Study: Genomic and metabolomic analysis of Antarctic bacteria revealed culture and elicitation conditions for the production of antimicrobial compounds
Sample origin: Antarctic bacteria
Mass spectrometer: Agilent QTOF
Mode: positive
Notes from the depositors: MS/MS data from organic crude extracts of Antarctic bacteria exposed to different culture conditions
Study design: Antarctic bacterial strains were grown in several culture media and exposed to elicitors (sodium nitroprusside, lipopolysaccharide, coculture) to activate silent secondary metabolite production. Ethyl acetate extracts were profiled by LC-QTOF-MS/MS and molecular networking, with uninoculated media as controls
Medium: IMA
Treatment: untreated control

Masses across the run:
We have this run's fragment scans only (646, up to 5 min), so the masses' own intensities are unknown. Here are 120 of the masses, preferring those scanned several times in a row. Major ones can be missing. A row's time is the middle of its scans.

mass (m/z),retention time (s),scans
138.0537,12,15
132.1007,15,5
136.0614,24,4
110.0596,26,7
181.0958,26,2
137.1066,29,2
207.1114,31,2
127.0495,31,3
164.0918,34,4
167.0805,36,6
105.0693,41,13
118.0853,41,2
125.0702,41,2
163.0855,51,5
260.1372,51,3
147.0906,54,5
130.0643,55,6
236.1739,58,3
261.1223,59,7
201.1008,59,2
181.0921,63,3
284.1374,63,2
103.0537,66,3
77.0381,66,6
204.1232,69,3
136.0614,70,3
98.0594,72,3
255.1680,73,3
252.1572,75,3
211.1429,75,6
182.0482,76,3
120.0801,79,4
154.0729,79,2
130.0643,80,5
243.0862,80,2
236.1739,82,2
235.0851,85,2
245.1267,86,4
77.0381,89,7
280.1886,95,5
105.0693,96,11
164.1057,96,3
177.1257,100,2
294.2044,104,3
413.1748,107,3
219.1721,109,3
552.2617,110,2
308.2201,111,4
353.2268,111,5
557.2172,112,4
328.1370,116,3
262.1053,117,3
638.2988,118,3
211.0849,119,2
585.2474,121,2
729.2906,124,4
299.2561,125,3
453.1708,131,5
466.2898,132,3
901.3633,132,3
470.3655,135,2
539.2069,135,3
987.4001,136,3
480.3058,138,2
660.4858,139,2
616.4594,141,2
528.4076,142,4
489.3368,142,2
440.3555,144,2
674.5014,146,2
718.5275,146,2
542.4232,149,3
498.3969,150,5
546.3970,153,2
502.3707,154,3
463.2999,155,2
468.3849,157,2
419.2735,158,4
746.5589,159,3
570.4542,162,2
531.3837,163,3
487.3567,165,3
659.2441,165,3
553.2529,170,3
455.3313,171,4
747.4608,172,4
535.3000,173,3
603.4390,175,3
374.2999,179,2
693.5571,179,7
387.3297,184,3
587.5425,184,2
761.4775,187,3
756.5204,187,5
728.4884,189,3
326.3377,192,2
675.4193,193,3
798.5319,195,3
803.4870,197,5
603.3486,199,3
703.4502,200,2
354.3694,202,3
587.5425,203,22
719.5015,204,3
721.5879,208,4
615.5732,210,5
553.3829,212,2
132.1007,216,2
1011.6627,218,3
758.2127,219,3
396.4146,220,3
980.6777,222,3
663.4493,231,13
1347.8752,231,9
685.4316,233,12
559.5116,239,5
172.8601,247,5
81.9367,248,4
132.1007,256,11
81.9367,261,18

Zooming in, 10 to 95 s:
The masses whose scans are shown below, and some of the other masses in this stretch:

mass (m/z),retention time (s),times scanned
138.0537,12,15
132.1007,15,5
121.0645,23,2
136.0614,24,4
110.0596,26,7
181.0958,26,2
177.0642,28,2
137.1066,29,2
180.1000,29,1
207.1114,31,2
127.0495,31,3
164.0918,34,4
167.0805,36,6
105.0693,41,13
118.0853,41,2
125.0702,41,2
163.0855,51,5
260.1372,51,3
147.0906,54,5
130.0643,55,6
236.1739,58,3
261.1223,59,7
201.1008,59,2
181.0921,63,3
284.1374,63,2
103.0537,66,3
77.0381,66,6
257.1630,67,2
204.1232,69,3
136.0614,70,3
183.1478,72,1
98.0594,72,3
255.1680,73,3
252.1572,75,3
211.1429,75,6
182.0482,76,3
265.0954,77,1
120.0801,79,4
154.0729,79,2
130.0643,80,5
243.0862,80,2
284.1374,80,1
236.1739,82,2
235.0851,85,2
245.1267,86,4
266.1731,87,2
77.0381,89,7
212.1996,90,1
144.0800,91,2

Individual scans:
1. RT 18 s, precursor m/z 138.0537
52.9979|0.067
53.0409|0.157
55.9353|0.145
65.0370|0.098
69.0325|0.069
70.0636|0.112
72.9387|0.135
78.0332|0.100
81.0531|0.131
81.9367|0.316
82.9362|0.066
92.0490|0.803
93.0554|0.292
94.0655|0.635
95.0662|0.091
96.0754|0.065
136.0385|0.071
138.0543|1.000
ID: The ion is C7H8NO2+. Class: Pyridines and derivatives.
Peak formulas, by exact mass: 65.0370 C5H5+ loss of C2H3NO2 | 69.0325 C4H5O+ loss of C3H3NO | 78.0332 C5H4N+ loss of C2H4O2 | 92.0490 C6H6N+ loss of CH2O2 | 94.0655 C6H8N+ loss of CO2 | 138.0543 C7H8NO2+ precursor

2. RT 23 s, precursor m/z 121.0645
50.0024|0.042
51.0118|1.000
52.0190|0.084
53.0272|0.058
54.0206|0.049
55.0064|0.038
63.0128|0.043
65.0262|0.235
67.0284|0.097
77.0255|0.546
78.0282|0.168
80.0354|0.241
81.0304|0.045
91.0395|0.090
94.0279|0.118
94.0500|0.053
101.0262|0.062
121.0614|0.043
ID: Tentative composition C8H9O+. Another ion of the same compound would help confirm this. Much of the strong signal is not assigned to this ion.

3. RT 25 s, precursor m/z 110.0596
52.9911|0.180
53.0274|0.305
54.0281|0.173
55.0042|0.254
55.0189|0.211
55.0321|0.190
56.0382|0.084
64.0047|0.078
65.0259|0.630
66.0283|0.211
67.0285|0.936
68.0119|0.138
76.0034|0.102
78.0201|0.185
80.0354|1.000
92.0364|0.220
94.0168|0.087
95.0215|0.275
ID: Tentative composition C6H8NO+. Much of the strong signal is not assigned to this ion.

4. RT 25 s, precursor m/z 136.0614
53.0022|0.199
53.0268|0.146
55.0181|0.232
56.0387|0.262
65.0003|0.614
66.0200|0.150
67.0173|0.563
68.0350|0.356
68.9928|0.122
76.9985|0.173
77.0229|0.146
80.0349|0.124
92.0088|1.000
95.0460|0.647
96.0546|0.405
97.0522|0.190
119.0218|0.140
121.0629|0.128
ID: Tentative composition C5H6N5+. This scan alone may not settle the call. Much of the strong signal is not assigned to this ion.

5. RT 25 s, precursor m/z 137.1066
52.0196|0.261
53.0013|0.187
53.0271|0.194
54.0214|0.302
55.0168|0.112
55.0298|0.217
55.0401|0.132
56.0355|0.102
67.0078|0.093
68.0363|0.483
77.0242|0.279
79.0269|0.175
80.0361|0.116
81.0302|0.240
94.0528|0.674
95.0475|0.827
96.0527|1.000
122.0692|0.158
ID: Tentative composition C8H13N2+.
Peak formulas, by exact mass: 52.0196 C3H2N+ loss of C5H11N | 55.0298 C2H3N2+ loss of C6H10

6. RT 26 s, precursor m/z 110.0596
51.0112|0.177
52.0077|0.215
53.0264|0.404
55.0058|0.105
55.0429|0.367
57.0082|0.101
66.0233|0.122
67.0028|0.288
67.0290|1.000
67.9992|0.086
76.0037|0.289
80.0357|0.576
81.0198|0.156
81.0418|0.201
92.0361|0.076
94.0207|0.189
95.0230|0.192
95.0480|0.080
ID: Tentative composition C6H8NO+. Much of the strong signal is not assigned to this ion.

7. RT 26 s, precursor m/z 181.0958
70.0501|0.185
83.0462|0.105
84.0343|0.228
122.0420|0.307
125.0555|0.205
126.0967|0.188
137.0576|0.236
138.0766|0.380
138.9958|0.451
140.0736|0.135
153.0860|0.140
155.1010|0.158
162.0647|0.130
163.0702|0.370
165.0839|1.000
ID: Tentative composition C9H13N2O2+. This scan alone may not settle the call.

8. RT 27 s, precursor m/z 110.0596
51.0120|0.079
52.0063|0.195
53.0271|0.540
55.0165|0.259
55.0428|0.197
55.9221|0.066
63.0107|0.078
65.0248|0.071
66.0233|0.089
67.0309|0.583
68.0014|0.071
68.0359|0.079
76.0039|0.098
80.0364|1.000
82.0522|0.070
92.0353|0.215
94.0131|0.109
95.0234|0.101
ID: The ion is C6H8NO+. This scan alone may not settle the call. Much of the strong signal is not assigned to this ion.

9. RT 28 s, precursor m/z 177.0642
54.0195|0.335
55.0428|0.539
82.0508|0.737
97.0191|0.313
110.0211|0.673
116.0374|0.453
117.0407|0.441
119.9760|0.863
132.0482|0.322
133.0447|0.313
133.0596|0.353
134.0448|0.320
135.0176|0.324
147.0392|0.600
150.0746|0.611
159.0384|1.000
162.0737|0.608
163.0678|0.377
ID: Tentative composition C9H9N2O2+. This scan alone may not settle the call. Much of the strong signal is not assigned to this ion.

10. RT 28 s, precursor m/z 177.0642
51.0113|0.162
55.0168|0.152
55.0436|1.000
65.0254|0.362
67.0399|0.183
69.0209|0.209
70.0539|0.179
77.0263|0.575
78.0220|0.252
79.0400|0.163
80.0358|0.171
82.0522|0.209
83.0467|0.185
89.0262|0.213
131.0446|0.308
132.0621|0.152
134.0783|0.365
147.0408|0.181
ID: The ion is C9H9N2O2+. This scan alone may not settle the call.

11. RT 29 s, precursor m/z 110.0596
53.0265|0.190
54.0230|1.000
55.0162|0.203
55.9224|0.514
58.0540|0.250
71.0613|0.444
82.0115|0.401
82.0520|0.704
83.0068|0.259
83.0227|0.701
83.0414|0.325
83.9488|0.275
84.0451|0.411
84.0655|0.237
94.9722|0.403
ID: The ion is C6H8NO+. This scan alone may not settle the call.

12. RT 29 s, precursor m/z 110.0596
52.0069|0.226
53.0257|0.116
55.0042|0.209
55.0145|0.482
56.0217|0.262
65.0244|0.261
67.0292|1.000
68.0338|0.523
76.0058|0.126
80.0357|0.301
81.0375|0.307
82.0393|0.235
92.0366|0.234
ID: Tentative composition C6H8NO+. Much of the strong signal is not assigned to this ion.

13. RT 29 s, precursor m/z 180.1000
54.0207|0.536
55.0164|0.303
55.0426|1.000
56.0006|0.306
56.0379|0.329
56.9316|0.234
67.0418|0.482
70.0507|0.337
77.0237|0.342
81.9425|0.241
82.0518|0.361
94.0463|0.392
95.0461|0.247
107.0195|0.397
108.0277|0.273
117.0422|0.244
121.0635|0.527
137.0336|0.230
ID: Tentative composition C8H15NNaO2+. Another ion of the same compound would help confirm this. Much of the strong signal is not assigned to this ion.

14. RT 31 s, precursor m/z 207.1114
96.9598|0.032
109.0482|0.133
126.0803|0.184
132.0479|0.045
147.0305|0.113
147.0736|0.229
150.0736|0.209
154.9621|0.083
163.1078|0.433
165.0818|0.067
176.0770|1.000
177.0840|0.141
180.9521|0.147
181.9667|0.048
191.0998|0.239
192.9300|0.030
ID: Tentative composition C11H15N2O2+. This scan alone may not settle the call.

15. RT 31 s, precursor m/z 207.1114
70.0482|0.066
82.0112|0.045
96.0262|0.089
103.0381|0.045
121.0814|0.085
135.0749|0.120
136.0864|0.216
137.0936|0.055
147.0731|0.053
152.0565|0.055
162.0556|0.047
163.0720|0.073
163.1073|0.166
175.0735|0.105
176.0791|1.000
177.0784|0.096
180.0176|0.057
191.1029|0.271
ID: Tentative composition C11H15N2O2+. This scan alone may not settle the call. Much of the strong signal is not assigned to this ion.

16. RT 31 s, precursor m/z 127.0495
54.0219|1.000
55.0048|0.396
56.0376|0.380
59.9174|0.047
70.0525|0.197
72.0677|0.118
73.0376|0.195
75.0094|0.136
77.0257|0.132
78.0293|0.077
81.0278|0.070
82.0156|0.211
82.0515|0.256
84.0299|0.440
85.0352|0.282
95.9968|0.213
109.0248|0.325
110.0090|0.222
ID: C5H7N2O2+; most likely C5H6N2O2 as [M+H]+. No structure assigned.

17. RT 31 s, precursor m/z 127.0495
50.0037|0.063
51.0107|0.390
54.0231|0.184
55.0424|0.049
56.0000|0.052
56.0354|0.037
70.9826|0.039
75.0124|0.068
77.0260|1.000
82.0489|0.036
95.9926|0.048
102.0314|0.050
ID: The ion is C5H7N2O2+. This scan alone may not settle the call.

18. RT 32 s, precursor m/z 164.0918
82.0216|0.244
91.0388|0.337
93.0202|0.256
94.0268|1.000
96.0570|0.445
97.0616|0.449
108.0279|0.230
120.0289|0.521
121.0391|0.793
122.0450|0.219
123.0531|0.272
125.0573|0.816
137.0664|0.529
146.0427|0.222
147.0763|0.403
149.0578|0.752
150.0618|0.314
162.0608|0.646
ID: Tentative composition C7H10N5+. This scan alone may not settle the call.

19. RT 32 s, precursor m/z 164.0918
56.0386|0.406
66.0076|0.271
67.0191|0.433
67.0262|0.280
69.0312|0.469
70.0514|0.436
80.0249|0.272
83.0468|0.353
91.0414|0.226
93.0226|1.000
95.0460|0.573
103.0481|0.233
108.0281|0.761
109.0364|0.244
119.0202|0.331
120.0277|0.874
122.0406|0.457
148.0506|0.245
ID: The ion is C7H10N5+. This scan alone may not settle the call. Much of the strong signal is not assigned to this ion.

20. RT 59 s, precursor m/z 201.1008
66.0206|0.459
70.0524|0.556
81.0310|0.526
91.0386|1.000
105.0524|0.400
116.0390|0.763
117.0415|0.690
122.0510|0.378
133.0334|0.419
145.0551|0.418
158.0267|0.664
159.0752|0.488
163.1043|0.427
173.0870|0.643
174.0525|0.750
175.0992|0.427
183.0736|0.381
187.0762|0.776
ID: Tentative composition C12H13N2O+. Another ion of the same compound would help confirm this.

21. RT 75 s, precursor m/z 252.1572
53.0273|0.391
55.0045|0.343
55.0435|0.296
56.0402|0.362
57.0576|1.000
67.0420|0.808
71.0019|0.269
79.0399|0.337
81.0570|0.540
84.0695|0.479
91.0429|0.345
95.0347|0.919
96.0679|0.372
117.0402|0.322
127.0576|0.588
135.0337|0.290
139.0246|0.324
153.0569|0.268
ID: The ion is C14H22NO3+. This scan alone may not settle the call. Much of the strong signal is not assigned to this ion.

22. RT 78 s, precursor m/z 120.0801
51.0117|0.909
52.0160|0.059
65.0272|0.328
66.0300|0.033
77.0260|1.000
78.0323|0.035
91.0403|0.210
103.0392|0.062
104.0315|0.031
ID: Tentative composition C8H10N+.

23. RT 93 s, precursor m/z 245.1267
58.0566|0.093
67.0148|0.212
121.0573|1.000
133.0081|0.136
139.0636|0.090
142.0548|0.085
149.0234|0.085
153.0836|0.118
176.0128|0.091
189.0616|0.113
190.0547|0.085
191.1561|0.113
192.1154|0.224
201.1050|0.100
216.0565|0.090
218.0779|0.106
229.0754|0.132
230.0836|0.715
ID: Tentative composition C14H17N2O2+. This scan alone may not settle the call. Much of the strong signal is not assigned to this ion.

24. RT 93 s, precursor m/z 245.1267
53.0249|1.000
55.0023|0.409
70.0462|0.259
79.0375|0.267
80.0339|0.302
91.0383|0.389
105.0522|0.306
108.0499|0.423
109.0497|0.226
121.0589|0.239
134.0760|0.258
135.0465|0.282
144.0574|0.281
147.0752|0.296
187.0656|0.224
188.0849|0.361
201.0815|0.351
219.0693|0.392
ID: Tentative composition C14H17N2O2+. This scan alone may not settle the call. Much of the strong signal is not assigned to this ion.

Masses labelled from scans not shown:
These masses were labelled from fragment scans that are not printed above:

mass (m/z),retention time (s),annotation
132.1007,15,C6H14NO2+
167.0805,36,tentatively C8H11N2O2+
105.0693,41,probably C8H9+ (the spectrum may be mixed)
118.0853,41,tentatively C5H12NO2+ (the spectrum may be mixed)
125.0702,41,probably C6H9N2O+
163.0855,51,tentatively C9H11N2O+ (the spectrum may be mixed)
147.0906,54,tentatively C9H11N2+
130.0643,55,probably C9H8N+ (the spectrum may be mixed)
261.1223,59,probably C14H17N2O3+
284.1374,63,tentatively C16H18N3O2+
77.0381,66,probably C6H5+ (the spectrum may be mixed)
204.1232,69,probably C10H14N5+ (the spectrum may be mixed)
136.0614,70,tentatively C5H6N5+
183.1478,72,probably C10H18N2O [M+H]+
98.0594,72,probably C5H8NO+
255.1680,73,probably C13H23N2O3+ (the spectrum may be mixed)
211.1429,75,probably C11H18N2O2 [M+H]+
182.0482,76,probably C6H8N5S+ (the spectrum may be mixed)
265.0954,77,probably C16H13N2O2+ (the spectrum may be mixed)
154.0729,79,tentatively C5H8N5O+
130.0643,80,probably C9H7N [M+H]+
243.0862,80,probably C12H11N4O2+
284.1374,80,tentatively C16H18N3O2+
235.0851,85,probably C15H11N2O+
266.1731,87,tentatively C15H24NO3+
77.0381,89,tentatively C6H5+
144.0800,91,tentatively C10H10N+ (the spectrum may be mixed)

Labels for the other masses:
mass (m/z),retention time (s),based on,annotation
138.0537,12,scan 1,C7H8NO2+
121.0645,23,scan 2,tentatively C8H9O+ (the spectrum may be mixed)
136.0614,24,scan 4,tentatively C5H6N5+ (the spectrum may be mixed)
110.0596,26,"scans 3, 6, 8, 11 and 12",tentatively C6H8NO+ (the spectrum may be mixed)
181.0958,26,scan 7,tentatively C9H13N2O2+
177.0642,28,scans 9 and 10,tentatively C9H9N2O2+ (the spectrum may be mixed)
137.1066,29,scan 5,tentatively C8H13N2+
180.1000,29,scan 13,tentatively C8H15NNaO2+ (the spectrum may be mixed)
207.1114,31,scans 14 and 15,tentatively C11H15N2O2+
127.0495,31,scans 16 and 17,probably C5H6N2O2 [M+H]+
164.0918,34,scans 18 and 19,tentatively C7H10N5+
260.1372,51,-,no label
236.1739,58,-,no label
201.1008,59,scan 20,tentatively C12H13N2O+
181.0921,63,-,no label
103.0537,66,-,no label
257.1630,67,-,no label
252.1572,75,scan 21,probably C14H22NO3+ (the spectrum may be mixed)
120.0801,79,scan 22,tentatively C8H10N+
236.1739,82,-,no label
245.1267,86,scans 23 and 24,tentatively C14H17N2O2+ (the spectrum may be mixed)
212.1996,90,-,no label